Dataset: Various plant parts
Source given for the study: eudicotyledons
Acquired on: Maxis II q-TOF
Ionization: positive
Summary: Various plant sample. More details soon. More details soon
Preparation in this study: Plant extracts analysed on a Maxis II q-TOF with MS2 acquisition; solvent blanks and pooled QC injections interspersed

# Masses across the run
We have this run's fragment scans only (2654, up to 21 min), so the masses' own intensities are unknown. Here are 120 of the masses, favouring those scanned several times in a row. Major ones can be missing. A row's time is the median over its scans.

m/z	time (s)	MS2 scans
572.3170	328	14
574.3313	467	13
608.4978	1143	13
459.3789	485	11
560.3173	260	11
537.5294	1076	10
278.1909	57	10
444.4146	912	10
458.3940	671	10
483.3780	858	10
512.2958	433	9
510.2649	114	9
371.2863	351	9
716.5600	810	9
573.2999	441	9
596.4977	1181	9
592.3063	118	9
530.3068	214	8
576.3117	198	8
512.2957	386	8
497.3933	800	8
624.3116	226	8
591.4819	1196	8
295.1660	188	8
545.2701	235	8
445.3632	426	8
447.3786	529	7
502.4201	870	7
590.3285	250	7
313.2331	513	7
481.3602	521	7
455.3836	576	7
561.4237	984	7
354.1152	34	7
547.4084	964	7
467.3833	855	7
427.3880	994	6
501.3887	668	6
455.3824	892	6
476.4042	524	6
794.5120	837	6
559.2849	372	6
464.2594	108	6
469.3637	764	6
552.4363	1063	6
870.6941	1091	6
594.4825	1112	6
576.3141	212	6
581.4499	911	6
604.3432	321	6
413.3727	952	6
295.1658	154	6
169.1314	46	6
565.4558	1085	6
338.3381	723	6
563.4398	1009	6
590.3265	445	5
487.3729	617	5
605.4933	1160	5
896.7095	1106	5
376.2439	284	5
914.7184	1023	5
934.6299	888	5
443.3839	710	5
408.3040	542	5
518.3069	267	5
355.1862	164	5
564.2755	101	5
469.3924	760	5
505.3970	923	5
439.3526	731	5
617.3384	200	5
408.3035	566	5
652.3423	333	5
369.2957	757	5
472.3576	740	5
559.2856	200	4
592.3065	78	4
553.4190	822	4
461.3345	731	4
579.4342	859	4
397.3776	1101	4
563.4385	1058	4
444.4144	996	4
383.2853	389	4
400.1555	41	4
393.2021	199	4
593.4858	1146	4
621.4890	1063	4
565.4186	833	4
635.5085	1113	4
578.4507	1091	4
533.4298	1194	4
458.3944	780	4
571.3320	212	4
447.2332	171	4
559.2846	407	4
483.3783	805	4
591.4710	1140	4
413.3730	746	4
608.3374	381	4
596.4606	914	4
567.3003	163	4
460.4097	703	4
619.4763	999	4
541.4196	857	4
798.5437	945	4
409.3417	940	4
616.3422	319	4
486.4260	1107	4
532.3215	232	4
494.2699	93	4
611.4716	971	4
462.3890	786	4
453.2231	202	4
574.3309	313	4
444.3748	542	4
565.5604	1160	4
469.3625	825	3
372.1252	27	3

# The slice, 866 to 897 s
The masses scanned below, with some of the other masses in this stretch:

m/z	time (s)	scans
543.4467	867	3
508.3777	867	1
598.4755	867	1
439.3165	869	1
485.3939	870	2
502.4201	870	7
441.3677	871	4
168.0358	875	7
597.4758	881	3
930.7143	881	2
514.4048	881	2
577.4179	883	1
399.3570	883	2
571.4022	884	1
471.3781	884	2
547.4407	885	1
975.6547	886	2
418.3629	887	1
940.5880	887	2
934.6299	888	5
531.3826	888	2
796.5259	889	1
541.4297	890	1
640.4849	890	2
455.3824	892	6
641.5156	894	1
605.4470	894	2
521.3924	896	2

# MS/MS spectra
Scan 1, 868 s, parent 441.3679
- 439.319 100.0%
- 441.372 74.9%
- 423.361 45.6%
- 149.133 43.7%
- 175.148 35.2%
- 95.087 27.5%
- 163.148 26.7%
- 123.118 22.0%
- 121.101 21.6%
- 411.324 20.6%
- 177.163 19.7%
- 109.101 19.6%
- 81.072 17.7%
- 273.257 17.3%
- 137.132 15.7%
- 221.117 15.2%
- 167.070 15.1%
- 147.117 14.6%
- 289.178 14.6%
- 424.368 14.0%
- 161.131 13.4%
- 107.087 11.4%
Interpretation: Tentative composition C30H49O2+. A better scan would help confirm this. (p = 0.89).
Fragment ions: m/z 441.372 C30H49O2+ (precursor); m/z 423.361 C30H47O+ (H2O lost); m/z 411.324 C28H43O2+ (C2H6 lost); m/z 273.257 C20H33+; m/z 177.163 C13H21+; m/z 147.117 C11H15+; m/z 137.132 C10H17+; m/z 109.101 C8H13+; m/z 107.087 C8H11+; m/z 95.087 C7H11+

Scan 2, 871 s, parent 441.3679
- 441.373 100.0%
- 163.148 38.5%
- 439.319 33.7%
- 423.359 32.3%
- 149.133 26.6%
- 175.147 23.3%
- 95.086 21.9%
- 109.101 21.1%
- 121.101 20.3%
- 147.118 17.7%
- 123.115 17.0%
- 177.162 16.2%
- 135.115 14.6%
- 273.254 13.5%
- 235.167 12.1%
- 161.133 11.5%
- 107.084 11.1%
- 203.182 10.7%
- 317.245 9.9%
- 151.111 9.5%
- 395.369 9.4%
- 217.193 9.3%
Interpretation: Composition C30H49O2+; not identified further. A better scan would help confirm this. (p = 0.92).
Ranked candidates for C30H52O4 [M+H-2H2O]+: Protopanaxatriol, CC(C)=CCCC(C)(O)C1CCC2(C)C1C(O)CC1C3(C)CCC(O)C(C)(C)C3C(O)CC12C: 0.27; none of these: 0.73
Fragment ions: m/z 441.373 C30H49O2+ (precursor); m/z 423.359 C30H47O+ (H2O lost); m/z 395.369 C29H47+ (CH2O2 lost); m/z 317.245 C21H33O2+; m/z 273.254 C20H33+; m/z 235.167 C15H23O2+; m/z 217.193 C16H25+; m/z 177.162 C13H21+; m/z 151.111 C10H15O+; m/z 147.118 C11H15+; m/z 109.101 C8H13+; m/z 107.084 C8H11+; m/z 95.086 C7H11+

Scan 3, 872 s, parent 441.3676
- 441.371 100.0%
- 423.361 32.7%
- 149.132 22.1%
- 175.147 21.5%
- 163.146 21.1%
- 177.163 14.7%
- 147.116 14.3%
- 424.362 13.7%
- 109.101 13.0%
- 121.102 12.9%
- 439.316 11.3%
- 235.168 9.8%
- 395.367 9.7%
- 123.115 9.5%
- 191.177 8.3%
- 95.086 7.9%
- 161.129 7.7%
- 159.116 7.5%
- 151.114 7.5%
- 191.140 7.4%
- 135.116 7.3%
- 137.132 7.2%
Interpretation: C30H49O2+; most likely C30H48O2 as [M+H]+. No structure assigned. A better scan would help confirm this. (p = 0.79).
Fragment ions: m/z 441.371 C30H49O2+ (precursor); m/z 423.361 C30H47O+ (H2O lost); m/z 395.367 C29H47+ (CH2O2 lost); m/z 235.168 C15H23O2+; m/z 191.140 C13H19O+; m/z 177.163 C13H21+; m/z 159.116 C12H15+; m/z 147.116 C11H15+; m/z 137.132 C10H17+; m/z 109.101 C8H13+; m/z 95.086 C7H11+

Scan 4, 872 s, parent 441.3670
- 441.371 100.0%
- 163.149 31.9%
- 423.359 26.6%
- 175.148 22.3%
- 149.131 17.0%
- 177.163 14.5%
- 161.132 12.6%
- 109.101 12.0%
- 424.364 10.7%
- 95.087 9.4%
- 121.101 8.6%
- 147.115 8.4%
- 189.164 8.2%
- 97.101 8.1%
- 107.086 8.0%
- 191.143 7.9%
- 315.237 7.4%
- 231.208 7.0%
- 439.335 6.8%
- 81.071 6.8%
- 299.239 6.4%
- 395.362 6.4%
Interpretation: C30H49O2+; most likely C30H48O2 as [M+H]+. No structure assigned. A better scan would help confirm this. (p = 0.76).
Fragment ions: m/z 441.371 C30H49O2+ (precursor); m/z 423.359 C30H47O+ (H2O lost); m/z 395.362 C29H47+ (CH2O2 lost); m/z 299.239 C21H31O+; m/z 231.208 C17H27+; m/z 191.143 C13H19O+; m/z 189.164 C14H21+; m/z 177.163 C13H21+; m/z 147.115 C11H15+; m/z 109.101 C8H13+; m/z 107.086 C8H11+; m/z 97.101 C7H13+; m/z 95.087 C7H11+; m/z 81.071 C6H9+

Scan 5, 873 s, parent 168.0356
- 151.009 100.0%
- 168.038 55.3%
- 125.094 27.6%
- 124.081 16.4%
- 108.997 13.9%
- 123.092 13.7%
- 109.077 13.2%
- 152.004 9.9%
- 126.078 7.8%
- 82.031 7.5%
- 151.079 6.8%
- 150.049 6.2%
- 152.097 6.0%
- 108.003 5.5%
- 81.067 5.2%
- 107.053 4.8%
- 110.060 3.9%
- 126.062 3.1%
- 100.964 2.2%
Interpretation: Mass differences fit NH3 to 151.009.

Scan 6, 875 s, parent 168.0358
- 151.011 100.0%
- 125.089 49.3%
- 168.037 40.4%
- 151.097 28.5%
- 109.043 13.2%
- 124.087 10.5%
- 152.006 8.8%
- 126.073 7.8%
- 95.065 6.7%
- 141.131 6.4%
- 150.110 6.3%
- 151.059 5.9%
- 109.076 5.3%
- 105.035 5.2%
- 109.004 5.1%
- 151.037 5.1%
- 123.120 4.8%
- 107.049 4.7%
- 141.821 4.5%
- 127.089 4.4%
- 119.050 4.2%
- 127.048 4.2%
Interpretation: Unknown.

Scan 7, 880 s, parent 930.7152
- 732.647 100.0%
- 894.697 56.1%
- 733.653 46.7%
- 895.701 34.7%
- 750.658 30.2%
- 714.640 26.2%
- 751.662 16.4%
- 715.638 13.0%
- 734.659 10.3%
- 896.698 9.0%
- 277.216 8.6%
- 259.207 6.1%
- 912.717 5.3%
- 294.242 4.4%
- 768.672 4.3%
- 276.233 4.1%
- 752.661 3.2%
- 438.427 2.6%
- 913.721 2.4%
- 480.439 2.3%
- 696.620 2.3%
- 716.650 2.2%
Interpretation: Mass differences fit 2 H2O to 894.697, C6H12O6 to 750.658.

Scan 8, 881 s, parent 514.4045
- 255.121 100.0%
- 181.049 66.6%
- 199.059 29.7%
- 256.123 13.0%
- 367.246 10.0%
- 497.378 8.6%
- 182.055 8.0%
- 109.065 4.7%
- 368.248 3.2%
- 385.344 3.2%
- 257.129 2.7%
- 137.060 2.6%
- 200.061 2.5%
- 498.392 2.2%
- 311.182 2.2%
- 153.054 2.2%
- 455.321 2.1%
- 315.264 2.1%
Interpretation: C29H56NO6+; most likely C29H52O6 as [M+NH4]+. No structure assigned. (p = 0.83). Likely class: Fatty Acyls.
Fragment ions: m/z 497.378 C29H53O6+ (NH3 lost); m/z 255.121 C13H19O5+; m/z 199.059 C9H11O5+; m/z 181.049 C9H9O4+; m/z 109.065 C7H9O+

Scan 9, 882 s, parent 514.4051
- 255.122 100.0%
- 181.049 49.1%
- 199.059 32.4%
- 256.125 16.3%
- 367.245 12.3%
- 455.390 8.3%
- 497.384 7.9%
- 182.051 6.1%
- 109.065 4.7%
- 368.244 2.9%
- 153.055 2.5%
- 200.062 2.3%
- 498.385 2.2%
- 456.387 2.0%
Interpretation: C29H56NO6+; most likely C29H52O6 as [M+NH4]+. No structure assigned. (p = 0.83). Likely class: Fatty Acyls.
Fragment ions: m/z 497.384 C29H53O6+ (NH3 lost); m/z 255.122 C13H19O5+; m/z 199.059 C9H11O5+; m/z 181.049 C9H9O4+; m/z 109.065 C7H9O+

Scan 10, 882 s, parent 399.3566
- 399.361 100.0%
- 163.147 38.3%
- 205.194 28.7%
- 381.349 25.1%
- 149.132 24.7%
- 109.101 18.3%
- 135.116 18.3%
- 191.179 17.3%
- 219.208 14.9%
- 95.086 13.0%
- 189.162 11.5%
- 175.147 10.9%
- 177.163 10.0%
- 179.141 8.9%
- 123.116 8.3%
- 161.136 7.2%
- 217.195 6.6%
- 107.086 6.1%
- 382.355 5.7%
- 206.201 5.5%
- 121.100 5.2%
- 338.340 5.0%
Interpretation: Tentative composition C28H47O+. (p = 0.79).
Fragment ions: m/z 399.361 C28H47O+ (precursor); m/z 381.349 C28H45+ (H2O lost); m/z 219.208 C16H27+; m/z 217.195 C16H25+; m/z 205.194 C15H25+; m/z 189.162 C14H21+; m/z 179.141 C12H19O+; m/z 177.163 C13H21+; m/z 109.101 C8H13+; m/z 107.086 C8H11+; m/z 95.086 C7H11+

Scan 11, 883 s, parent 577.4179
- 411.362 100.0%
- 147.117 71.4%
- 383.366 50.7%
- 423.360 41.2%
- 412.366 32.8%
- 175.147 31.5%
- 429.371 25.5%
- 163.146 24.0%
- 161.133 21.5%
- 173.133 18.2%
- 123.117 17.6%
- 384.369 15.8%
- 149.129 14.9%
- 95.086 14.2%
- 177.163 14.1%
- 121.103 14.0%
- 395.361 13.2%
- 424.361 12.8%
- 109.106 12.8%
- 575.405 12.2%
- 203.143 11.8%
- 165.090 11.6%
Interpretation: Low-mass fragments fit 95.086 C7H11+.

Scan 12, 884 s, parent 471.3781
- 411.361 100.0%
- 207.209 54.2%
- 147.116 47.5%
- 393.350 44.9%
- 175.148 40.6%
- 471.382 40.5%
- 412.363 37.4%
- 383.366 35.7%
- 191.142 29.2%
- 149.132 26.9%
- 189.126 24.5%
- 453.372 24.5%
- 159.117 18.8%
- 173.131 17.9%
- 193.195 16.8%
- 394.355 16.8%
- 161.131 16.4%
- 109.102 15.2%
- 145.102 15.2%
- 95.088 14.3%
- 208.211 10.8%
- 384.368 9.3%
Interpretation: Tentative composition C31H51O3+. (p = 0.56).
Fragment ions: m/z 471.382 C31H51O3+ (precursor); m/z 453.372 C31H49O2+ (H2O lost); m/z 411.361 C29H47O+ (C2H4O2 lost); m/z 393.350 C29H45+ (C2H6O3 lost); m/z 383.366 C28H47+ (C3H4O3 lost); m/z 207.209 C15H27+; m/z 193.195 C14H25+; m/z 191.142 C13H19O+; m/z 189.126 C13H17O+; m/z 173.131 C13H17+; m/z 159.117 C12H15+; m/z 147.116 C11H15+; m/z 145.102 C11H13+; m/z 109.102 C8H13+

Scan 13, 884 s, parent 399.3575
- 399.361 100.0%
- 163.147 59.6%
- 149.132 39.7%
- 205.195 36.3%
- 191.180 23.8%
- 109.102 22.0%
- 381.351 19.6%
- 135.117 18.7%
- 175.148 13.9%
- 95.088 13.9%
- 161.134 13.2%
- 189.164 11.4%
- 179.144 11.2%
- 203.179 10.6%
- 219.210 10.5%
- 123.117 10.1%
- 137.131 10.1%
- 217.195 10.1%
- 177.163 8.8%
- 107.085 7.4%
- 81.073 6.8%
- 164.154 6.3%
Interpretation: Tentative composition C28H47O+. (p = 0.79).
Fragment ions: m/z 399.361 C28H47O+ (precursor); m/z 381.351 C28H45+ (H2O lost); m/z 219.210 C16H27+; m/z 217.195 C16H25+; m/z 205.195 C15H25+; m/z 203.179 C15H23+; m/z 189.164 C14H21+; m/z 179.144 C12H19O+; m/z 177.163 C13H21+; m/z 137.131 C10H17+; m/z 109.102 C8H13+; m/z 107.085 C8H11+

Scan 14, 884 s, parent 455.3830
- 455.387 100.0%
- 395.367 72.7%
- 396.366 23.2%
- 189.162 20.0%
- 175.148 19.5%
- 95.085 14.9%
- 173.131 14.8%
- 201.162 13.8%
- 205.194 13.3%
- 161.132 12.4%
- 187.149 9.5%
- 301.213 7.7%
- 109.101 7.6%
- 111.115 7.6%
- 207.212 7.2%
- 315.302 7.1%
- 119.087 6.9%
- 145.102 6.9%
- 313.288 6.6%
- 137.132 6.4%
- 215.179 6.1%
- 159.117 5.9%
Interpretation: Tentative composition C31H51O2+. A better scan would help confirm this. (p = 0.78).
Fragment ions: m/z 455.387 C31H51O2+ (precursor); m/z 395.367 C29H47+ (C2H4O2 lost); m/z 315.302 C23H39+; m/z 313.288 C23H37+; m/z 301.213 C20H29O2+; m/z 215.179 C16H23+; m/z 207.212 C15H27+; m/z 205.194 C15H25+; m/z 201.162 C15H21+; m/z 189.162 C14H21+; m/z 187.149 C14H19+; m/z 173.131 C13H17+; m/z 159.117 C12H15+; m/z 145.102 C11H13+; m/z 137.132 C10H17+; m/z 119.087 C9H11+; m/z 111.115 C8H15+; m/z 109.101 C8H13+; m/z 95.085 C7H11+

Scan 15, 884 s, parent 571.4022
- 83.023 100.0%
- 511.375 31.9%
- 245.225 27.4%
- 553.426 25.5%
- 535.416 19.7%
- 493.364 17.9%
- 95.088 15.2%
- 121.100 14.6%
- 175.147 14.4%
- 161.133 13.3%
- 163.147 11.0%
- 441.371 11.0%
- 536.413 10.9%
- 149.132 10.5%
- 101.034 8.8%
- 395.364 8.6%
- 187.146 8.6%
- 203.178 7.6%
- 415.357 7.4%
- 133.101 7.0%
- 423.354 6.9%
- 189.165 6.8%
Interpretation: Low-mass fragments fit 83.023 C3H3N2O+.

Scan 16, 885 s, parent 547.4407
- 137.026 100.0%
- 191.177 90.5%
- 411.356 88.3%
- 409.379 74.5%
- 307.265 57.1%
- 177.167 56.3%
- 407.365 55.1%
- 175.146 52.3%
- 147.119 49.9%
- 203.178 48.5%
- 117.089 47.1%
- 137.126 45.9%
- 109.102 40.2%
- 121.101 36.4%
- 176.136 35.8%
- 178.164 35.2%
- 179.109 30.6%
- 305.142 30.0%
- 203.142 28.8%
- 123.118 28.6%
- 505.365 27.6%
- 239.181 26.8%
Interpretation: Low-mass fragments fit 109.102 C8H13+.

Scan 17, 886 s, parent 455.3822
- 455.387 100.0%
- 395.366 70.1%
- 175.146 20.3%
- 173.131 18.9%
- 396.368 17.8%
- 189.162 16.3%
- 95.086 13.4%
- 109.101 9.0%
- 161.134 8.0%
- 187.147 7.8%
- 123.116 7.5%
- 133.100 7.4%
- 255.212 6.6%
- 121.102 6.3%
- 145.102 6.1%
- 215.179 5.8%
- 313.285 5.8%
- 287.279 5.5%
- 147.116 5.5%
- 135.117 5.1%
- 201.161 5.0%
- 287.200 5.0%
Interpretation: Composition C31H51O2+; not identified further. A better scan would help confirm this. (p = 0.91).
Fragment ions: m/z 455.387 C31H51O2+ (precursor); m/z 395.366 C29H47+ (C2H4O2 lost); m/z 313.285 C23H37+; m/z 287.200 C19H27O2+; m/z 255.212 C19H27+; m/z 215.179 C16H23+; m/z 189.162 C14H21+; m/z 187.147 C14H19+; m/z 173.131 C13H17+; m/z 147.116 C11H15+; m/z 145.102 C11H13+; m/z 133.100 C10H13+; m/z 109.101 C8H13+; m/z 95.086 C7H11+

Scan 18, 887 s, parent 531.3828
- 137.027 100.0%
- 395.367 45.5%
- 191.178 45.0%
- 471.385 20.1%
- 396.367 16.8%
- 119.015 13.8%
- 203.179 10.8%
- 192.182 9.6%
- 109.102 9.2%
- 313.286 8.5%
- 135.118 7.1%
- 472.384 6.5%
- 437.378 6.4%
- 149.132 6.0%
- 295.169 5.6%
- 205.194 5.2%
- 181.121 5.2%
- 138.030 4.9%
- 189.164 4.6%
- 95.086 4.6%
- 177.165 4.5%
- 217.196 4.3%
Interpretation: Low-mass fragments fit 109.102 C8H13+. Candidate ion formulas, none certain: C28H55N2O5S+ 0.50.

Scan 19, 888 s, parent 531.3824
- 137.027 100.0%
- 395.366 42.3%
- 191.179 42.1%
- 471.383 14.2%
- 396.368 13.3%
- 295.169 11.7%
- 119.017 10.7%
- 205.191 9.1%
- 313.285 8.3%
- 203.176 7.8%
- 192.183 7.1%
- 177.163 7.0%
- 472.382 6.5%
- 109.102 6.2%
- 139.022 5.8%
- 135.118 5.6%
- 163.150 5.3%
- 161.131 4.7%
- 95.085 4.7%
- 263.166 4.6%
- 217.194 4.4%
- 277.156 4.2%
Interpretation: Low-mass fragments fit 109.102 C8H13+.

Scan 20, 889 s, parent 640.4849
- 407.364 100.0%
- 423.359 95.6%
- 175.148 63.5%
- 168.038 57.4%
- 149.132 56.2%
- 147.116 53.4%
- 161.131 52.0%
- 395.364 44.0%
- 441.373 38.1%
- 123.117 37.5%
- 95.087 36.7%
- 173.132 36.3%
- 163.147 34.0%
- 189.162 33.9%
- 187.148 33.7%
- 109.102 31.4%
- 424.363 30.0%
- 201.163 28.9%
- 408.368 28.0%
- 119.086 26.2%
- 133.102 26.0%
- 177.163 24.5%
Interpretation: Low-mass fragments fit 109.102 C8H13+.

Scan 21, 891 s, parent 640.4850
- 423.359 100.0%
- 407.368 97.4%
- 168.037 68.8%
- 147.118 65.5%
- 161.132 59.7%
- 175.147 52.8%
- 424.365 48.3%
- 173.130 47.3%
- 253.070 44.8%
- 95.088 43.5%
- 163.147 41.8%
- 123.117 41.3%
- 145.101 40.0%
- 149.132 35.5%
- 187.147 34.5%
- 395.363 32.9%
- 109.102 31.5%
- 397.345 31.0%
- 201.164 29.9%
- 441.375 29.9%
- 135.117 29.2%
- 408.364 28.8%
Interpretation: Tentative composition C40H66NO5+. A better scan would help confirm this. (p = 0.58).
Fragment ions: m/z 441.375 C30H49O2+; m/z 423.359 C30H47O+; m/z 408.364 C29H46N+; m/z 407.368 C30H47+; m/z 397.345 C28H45O+; m/z 395.363 C29H47+; m/z 201.164 C15H21+; m/z 187.147 C14H19+; m/z 147.118 C11H15+; m/z 145.101 C11H13+; m/z 109.102 C8H13+

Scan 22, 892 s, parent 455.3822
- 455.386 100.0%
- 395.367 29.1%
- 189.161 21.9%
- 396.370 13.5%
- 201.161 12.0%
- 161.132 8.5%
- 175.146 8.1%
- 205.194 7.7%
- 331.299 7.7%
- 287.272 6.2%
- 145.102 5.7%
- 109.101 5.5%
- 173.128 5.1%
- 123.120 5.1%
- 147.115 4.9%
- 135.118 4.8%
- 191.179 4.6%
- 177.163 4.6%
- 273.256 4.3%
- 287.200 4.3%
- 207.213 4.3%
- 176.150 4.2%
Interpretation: Composition C31H51O2+; not identified further. A better scan would help confirm this. (p = 0.90).
Fragment ions: m/z 455.386 C31H51O2+ (precursor); m/z 395.367 C29H47+ (C2H4O2 lost); m/z 331.299 C23H39O+; m/z 287.272 C21H35+; m/z 287.200 C19H27O2+; m/z 273.256 C20H33+; m/z 205.194 C15H25+; m/z 189.161 C14H21+; m/z 177.163 C13H21+; m/z 147.115 C11H15+; m/z 145.102 C11H13+; m/z 109.101 C8H13+

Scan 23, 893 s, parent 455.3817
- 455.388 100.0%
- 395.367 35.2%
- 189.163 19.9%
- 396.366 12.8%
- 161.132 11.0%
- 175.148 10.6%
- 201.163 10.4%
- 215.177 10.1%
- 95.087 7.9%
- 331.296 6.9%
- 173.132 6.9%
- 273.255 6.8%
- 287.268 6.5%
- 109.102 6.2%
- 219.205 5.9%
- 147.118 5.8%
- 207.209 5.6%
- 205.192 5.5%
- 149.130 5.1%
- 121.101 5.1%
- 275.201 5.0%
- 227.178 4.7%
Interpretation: Low-mass fragments fit 109.102 C8H13+. Candidate ion formulas, none certain: C26H51N2O4+ 0.32.

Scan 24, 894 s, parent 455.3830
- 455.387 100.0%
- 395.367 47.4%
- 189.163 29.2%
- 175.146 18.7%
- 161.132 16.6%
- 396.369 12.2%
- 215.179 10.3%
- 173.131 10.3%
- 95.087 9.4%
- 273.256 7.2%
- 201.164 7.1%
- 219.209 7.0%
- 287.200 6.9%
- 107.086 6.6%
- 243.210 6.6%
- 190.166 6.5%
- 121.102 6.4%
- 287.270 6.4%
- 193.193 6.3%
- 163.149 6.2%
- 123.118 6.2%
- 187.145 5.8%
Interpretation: Composition C31H51O2+; not identified further. A better scan would help confirm this. (p = 0.93).
Fragment ions: m/z 455.387 C31H51O2+ (precursor); m/z 395.367 C29H47+ (C2H4O2 lost); m/z 287.270 C21H35+; m/z 287.200 C19H27O2+; m/z 273.256 C20H33+; m/z 243.210 C18H27+; m/z 219.209 C16H27+; m/z 215.179 C16H23+; m/z 201.164 C15H21+; m/z 193.193 C14H25+; m/z 189.163 C14H21+; m/z 173.131 C13H17+; m/z 107.086 C8H11+

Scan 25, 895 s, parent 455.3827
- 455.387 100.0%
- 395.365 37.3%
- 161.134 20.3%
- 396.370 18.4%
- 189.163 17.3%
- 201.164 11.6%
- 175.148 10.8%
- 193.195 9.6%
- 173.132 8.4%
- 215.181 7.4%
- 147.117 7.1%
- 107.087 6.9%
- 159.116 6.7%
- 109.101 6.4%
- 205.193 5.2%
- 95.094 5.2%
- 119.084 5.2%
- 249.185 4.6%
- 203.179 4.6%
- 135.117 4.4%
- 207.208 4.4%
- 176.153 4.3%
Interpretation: Composition C31H51O2+; not identified further. A better scan would help confirm this. (p = 0.92).
Fragment ions: m/z 455.387 C31H51O2+ (precursor); m/z 395.365 C29H47+ (C2H4O2 lost); m/z 249.185 C16H25O2+; m/z 215.181 C16H23+; m/z 207.208 C15H27+; m/z 205.193 C15H25+; m/z 203.179 C15H23+; m/z 201.164 C15H21+; m/z 193.195 C14H25+; m/z 189.163 C14H21+; m/z 173.132 C13H17+; m/z 159.116 C12H15+; m/z 147.117 C11H15+; m/z 119.084 C9H11+; m/z 109.101 C8H13+; m/z 107.087 C8H11+

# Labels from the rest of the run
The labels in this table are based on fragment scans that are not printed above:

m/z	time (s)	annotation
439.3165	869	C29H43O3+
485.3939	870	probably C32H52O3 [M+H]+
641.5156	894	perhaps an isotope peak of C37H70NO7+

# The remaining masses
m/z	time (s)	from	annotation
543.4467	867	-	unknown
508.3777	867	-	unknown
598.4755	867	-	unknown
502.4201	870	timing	probably [M+NH4]+ of the molecule that gives 485.3939 (C32H52O3)
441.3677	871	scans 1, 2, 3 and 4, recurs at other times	probably C30H48O2 [M+H]+ (perhaps background, or a peak's tail)
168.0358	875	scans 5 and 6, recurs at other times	unknown (perhaps background, or a peak's tail)
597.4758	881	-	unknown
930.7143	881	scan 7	unknown
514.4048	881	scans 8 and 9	probably C29H52O6 [M+NH4]+
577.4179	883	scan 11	unknown
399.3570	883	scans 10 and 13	tentatively C28H47O+
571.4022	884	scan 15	unknown
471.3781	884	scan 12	tentatively C31H51O3+
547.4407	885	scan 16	unknown
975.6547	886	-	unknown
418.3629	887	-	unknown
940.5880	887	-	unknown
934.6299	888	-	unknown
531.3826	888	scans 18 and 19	unknown
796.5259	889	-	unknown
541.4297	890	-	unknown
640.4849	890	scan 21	tentatively C40H66NO5+
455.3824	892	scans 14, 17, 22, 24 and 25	tentatively C31H51O2+
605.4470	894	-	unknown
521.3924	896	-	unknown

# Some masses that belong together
- At 870 s, 2 masses probably come from one molecule, C32H52O3: 485.3939 [M+H]+ and 502.4201 [M+NH4]+.